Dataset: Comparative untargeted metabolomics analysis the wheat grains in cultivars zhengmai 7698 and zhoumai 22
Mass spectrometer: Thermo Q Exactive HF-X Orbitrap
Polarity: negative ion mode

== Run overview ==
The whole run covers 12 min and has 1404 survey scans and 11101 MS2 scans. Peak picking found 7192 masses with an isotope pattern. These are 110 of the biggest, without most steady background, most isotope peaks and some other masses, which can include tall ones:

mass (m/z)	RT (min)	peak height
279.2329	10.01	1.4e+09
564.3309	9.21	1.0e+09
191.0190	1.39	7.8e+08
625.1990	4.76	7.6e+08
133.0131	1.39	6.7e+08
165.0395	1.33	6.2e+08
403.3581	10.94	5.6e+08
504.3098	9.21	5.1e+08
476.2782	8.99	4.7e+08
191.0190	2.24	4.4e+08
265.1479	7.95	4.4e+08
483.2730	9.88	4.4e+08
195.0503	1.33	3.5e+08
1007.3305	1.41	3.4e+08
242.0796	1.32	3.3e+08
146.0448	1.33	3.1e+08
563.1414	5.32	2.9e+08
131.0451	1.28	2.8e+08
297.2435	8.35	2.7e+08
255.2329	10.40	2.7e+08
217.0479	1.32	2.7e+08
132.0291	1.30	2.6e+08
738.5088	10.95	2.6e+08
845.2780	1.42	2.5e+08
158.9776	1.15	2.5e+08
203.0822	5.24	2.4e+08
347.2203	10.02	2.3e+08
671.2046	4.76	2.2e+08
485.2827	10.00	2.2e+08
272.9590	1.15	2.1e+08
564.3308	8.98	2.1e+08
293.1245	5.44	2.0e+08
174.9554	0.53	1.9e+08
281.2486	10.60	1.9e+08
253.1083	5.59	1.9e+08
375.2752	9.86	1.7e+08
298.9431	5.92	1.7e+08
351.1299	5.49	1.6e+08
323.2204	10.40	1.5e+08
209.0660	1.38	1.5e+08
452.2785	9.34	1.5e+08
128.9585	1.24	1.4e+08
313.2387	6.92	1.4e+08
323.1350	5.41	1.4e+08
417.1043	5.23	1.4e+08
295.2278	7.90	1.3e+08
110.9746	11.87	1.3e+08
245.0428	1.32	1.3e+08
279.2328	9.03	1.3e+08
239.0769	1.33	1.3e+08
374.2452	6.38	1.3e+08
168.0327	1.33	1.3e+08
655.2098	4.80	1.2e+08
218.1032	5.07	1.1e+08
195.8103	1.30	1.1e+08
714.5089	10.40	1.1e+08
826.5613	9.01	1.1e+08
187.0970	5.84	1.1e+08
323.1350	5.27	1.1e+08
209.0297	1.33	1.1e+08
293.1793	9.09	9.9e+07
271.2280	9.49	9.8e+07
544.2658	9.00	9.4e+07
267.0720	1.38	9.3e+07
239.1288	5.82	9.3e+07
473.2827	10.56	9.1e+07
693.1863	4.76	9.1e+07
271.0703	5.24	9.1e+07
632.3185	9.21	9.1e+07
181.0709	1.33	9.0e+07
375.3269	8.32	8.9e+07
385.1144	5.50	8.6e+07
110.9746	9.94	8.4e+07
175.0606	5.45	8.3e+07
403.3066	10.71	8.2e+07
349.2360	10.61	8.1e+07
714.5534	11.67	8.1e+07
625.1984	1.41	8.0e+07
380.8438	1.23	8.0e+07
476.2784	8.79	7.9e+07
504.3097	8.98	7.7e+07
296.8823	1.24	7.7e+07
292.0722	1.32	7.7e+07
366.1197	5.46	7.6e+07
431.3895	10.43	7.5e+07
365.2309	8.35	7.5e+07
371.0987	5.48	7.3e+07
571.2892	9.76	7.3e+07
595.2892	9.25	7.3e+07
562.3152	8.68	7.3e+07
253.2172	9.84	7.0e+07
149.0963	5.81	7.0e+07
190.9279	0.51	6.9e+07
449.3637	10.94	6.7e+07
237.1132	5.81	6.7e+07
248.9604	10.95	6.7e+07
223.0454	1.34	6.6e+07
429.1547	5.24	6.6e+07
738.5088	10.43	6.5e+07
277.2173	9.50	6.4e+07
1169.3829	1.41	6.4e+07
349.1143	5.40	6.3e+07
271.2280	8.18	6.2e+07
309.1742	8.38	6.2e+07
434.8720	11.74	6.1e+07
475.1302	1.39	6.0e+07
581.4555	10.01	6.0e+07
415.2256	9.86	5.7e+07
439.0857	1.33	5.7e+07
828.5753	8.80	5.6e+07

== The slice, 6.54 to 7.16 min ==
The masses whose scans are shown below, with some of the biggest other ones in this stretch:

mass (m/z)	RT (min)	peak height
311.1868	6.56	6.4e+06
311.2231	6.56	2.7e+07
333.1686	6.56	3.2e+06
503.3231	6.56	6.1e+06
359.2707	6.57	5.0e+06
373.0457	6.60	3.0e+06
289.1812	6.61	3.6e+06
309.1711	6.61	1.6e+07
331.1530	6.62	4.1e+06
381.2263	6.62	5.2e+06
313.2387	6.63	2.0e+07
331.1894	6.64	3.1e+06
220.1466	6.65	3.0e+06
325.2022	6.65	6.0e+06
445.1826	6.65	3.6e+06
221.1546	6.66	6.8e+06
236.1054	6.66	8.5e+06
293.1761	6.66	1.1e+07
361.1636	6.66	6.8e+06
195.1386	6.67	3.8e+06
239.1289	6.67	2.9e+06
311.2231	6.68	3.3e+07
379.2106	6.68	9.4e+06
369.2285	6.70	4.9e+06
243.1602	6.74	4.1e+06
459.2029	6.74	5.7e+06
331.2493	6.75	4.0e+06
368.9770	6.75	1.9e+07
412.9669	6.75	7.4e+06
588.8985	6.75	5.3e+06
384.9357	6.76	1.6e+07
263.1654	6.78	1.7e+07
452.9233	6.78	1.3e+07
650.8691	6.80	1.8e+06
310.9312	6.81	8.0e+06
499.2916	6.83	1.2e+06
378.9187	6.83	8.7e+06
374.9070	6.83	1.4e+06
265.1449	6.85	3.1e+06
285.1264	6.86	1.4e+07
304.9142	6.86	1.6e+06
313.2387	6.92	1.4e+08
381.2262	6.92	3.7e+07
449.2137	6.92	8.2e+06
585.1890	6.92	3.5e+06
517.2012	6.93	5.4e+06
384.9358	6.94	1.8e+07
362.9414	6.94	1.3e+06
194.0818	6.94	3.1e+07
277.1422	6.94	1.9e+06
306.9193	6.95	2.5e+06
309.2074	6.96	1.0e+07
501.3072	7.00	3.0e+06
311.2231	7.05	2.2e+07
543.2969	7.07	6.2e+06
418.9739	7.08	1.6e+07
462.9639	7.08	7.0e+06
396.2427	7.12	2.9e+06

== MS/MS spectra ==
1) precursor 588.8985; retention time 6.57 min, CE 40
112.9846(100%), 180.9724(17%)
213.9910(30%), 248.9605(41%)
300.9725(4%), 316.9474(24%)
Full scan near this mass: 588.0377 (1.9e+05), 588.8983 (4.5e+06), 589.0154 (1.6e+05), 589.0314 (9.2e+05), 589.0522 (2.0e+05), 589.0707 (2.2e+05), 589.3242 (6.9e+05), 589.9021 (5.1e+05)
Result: Reads as inorganic or metal-containing ion.

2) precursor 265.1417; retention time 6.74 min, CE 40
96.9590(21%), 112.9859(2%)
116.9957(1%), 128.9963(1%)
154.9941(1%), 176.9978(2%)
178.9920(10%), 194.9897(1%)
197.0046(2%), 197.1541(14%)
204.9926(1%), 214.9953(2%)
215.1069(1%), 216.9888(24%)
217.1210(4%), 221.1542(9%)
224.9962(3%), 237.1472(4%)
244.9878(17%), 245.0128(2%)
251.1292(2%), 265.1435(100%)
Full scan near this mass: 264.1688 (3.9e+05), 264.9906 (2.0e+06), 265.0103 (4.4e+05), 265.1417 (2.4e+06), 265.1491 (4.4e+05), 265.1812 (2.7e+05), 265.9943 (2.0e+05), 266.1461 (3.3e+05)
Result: Best ion formula, uncertain: C15H21O4-. The spectrum may be mixed.

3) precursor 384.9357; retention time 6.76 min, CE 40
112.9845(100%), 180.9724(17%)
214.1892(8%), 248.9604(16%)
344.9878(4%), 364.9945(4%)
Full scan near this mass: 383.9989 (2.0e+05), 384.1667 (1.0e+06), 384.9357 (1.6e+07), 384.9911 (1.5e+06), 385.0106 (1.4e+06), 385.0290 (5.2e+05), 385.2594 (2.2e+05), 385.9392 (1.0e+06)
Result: Probably not a sample metabolite as such: salt cluster ion, C6O6F9Na2-.

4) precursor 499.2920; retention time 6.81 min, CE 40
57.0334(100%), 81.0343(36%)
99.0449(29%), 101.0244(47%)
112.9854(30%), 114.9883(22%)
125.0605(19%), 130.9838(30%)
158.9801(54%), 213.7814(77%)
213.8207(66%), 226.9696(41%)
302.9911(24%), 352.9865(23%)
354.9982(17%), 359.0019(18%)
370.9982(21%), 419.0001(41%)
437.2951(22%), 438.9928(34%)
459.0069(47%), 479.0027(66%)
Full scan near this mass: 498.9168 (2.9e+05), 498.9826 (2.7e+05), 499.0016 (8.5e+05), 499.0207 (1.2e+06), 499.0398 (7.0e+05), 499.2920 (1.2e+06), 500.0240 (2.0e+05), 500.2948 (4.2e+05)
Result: Best ion formula, uncertain: C26H43O9-. Some main peaks are unassigned, so the spectrum may be mixed. The spectrum may be mixed.

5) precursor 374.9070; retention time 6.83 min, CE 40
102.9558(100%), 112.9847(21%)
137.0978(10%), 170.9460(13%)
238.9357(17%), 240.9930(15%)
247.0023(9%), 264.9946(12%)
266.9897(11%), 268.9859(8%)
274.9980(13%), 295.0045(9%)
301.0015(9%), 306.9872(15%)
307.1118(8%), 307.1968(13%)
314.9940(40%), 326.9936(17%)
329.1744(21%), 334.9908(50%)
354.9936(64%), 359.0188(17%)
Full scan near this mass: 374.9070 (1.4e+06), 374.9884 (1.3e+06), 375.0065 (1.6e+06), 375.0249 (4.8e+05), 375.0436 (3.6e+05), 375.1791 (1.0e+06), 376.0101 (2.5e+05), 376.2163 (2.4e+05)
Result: Probably not a sample metabolite as such: salt cluster ion, C5H5O10ClNa5-. The spectrum may be mixed.

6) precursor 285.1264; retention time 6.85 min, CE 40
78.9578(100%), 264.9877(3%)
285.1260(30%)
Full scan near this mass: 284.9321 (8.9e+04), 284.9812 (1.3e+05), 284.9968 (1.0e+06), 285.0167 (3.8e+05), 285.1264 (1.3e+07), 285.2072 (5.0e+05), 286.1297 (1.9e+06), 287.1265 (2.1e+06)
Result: Likely formula C14H23O4P ([M-H]-, ion C14H22O4P-).
Assigned peaks:
- m/z 285.1260 precursor
- m/z 78.9578 O3P-
Ranked candidates for C14H23O4P [M-H]-:
- (4-octylphenyl) dihydrogen phosphate, CCCCCCCCc1ccc(OP(=O)(O)O)cc1 (0.09)
- (2,4-ditert-butylphenyl) dihydrogen phosphate, CC(C)(C)c1ccc(OP(=O)(O)O)c(C(C)(C)C)c1 (0.07)
- none of these (0.84)

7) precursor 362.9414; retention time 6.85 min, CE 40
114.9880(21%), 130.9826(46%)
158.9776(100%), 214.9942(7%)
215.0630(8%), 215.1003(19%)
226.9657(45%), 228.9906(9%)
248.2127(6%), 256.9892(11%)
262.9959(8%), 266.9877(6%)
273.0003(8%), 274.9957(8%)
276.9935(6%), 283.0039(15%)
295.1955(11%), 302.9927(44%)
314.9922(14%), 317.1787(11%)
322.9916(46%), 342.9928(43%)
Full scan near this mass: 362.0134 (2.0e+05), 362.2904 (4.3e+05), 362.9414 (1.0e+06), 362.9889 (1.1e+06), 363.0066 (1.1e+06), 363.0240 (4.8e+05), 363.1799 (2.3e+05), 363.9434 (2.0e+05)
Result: Reads as inorganic or metal-containing ion. A better scan would help confirm this. The spectrum may be mixed.

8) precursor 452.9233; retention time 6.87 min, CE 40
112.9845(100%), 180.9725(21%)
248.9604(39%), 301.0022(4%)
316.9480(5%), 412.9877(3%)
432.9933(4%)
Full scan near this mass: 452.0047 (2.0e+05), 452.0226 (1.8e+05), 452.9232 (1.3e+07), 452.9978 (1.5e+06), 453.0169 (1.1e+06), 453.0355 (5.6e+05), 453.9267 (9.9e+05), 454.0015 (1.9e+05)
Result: Reads as inorganic or metal-containing ion.

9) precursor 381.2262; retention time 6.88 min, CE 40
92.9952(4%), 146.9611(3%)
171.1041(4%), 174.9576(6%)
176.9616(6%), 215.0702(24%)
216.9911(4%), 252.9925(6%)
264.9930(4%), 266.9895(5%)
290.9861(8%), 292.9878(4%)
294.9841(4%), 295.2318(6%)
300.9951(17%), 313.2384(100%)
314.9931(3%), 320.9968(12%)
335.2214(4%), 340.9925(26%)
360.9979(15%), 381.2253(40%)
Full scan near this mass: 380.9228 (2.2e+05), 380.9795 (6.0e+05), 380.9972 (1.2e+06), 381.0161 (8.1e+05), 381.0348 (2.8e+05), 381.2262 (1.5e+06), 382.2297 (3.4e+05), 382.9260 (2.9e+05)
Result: The ion is C19H34NaO6-. Another ion of the same compound would help confirm this. The spectrum may be mixed.

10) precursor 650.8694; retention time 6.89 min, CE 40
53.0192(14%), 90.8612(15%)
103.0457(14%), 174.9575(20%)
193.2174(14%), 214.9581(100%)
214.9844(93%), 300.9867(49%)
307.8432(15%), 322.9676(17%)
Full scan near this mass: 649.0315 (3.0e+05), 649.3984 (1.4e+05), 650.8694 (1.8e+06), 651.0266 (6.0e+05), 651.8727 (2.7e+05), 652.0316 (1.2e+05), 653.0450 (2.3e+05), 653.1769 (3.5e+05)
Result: Reads as inorganic or metal-containing ion.

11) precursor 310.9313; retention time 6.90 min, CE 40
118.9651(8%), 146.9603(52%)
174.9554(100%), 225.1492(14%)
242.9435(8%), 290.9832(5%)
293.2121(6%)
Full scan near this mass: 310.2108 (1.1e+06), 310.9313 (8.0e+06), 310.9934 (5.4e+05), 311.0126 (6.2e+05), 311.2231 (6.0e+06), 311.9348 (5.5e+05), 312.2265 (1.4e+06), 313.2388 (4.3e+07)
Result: Reads as inorganic or metal-containing ion. The spectrum may be mixed.

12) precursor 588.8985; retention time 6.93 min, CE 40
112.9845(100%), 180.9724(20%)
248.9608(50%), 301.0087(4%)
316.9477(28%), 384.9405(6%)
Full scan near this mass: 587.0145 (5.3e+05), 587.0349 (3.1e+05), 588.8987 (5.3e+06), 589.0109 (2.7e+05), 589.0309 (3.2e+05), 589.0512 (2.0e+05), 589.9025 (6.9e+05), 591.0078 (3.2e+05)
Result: Reads as inorganic or metal-containing ion.

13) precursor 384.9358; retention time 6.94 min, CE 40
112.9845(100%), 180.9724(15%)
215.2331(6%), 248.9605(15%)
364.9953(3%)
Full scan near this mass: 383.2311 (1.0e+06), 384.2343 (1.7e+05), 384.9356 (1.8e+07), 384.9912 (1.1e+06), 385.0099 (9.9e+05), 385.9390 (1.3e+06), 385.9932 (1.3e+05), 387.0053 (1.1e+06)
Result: Probably not a sample metabolite as such: salt cluster ion, C6O6F9Na2-.

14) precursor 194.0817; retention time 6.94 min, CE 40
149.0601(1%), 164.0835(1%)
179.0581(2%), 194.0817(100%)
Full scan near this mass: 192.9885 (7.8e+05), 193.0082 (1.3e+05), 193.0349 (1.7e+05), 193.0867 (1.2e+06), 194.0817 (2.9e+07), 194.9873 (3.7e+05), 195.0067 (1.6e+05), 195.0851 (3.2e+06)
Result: Likely formula C10H13NO3 ([M-H]-, ion C10H12NO3-).
Assigned peaks:
- m/z 194.0817 precursor
- m/z 179.0581 C9H9NO3-•
- m/z 149.0601 C9H9O2- loss of CH3NO
Ranked candidates for C10H13NO3 [M-H]-:
- 2-tert-butyl-4-nitrophenol, CC(C)(C)c1cc([N+](=O)[O-])ccc1O (0.15)
- none of these (0.85)

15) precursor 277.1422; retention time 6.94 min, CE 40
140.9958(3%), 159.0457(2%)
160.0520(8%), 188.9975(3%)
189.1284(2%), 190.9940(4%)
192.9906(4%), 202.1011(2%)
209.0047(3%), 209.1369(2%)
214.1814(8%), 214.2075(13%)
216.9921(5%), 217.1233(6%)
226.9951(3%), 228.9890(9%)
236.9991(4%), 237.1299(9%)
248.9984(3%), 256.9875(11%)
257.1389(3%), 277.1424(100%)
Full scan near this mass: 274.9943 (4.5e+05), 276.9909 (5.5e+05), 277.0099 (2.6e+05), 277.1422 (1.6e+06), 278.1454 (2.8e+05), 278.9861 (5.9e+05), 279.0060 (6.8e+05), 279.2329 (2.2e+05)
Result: Best ion formula, uncertain: C16H21O4-.

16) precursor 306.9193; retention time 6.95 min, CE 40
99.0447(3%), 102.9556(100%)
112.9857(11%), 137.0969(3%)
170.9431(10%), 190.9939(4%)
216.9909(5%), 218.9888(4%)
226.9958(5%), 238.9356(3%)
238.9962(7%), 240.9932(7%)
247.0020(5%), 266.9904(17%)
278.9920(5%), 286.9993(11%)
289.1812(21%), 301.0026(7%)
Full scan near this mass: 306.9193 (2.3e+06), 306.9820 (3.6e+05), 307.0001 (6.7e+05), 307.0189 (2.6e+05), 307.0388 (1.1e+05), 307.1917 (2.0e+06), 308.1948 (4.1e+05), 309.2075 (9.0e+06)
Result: Reads as inorganic or metal-containing ion. The spectrum may be mixed.

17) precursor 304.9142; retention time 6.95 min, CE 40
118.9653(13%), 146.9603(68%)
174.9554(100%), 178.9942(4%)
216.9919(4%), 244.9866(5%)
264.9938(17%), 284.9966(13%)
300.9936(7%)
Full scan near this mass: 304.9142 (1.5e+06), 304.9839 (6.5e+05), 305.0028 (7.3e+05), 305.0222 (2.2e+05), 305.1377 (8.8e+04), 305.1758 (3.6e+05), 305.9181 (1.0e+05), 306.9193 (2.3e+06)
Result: Reads as inorganic or metal-containing ion. The spectrum may be mixed.

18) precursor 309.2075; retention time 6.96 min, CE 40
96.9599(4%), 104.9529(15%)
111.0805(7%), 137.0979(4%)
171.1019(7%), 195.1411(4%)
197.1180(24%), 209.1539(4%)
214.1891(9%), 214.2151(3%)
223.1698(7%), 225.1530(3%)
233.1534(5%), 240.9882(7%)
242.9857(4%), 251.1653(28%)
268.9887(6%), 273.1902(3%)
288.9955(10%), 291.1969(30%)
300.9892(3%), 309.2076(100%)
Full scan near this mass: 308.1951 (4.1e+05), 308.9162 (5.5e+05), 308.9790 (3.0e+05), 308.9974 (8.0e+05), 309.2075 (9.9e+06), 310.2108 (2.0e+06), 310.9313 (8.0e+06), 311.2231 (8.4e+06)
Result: No confident formula. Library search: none.

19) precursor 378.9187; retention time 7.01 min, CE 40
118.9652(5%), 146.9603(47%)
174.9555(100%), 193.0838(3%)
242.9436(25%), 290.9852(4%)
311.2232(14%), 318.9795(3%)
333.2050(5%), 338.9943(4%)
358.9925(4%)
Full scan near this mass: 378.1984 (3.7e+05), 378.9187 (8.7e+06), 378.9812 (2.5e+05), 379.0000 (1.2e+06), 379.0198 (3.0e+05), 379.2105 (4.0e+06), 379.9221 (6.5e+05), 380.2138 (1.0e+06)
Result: Reads as inorganic or metal-containing ion.

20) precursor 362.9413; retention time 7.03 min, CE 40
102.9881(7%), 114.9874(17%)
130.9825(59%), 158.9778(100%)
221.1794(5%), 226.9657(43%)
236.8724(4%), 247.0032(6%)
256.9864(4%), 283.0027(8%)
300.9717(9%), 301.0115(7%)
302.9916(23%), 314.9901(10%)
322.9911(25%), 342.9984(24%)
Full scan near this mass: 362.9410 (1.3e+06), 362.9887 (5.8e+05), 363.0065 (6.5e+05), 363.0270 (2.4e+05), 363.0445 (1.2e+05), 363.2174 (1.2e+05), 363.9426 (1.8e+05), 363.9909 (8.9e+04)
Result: Reads as inorganic or metal-containing ion. The spectrum may be mixed.

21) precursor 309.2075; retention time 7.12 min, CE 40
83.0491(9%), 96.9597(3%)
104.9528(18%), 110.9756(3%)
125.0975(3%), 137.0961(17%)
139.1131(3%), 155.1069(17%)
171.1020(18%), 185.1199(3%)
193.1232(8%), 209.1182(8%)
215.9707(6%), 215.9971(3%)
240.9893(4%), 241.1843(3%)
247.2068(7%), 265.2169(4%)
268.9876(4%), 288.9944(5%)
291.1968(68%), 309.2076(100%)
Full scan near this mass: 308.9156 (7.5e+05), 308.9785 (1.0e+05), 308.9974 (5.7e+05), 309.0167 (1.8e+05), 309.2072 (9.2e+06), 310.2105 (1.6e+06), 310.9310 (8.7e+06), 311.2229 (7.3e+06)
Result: No confident formula. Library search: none.

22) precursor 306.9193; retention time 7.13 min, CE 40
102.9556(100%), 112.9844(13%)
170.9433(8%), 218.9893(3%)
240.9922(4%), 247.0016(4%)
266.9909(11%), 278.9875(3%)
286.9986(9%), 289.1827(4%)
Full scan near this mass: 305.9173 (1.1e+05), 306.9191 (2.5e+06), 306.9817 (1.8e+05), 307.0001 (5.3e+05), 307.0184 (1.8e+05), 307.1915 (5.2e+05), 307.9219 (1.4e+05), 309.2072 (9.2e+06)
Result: Reads as inorganic or metal-containing ion.

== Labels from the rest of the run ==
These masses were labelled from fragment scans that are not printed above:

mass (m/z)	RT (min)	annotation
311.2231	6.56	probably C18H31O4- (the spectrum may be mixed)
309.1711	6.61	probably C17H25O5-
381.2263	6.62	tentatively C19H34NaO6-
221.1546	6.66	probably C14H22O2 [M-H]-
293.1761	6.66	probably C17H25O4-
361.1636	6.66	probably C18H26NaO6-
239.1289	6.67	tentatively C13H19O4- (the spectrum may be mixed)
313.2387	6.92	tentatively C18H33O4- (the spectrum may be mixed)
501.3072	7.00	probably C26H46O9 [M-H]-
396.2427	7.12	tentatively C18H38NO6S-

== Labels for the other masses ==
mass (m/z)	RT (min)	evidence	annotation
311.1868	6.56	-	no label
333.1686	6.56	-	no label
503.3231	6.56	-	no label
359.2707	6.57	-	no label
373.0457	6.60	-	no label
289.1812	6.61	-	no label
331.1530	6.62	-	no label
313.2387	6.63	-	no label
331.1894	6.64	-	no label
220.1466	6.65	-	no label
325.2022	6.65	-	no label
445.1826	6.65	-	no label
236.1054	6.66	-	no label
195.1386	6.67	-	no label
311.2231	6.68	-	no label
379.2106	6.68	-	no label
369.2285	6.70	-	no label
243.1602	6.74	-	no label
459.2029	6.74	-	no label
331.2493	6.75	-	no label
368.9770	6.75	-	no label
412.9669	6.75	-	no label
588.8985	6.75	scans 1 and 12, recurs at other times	probably an inorganic or metal-containing ion (perhaps background, or a peak's tail)
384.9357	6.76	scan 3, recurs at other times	probably a salt cluster ion (perhaps background, or a peak's tail)
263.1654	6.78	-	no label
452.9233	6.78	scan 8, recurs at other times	probably an inorganic or metal-containing ion (perhaps background, or a peak's tail)
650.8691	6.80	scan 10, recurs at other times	probably an inorganic or metal-containing ion (perhaps background, or a peak's tail)
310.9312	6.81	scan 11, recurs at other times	probably an inorganic or metal-containing ion (perhaps background, or a peak's tail)
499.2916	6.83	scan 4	tentatively C26H43O9- (the spectrum may be mixed)
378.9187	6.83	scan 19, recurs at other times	probably an inorganic or metal-containing ion (perhaps background, or a peak's tail)
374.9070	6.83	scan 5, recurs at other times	probably a salt cluster ion (perhaps background, or a peak's tail)
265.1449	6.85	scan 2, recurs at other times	tentatively C15H21O4- (the spectrum may be mixed) (perhaps background, or a peak's tail)
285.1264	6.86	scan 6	probably C14H23O4P [M-H]-
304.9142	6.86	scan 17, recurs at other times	probably an inorganic or metal-containing ion (perhaps background, or a peak's tail)
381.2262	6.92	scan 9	probably C19H34NaO6- (the spectrum may be mixed)
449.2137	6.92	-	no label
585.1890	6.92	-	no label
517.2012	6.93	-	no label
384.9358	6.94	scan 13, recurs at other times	probably a salt cluster ion (perhaps background, or a peak's tail)
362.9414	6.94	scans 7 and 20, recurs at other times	probably an inorganic or metal-containing ion (perhaps background, or a peak's tail)
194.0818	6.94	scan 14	probably C10H13NO3 [M-H]-
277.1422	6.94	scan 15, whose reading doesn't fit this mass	no label
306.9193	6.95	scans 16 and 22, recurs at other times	probably an inorganic or metal-containing ion (perhaps background, or a peak's tail)
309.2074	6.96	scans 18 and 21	no label
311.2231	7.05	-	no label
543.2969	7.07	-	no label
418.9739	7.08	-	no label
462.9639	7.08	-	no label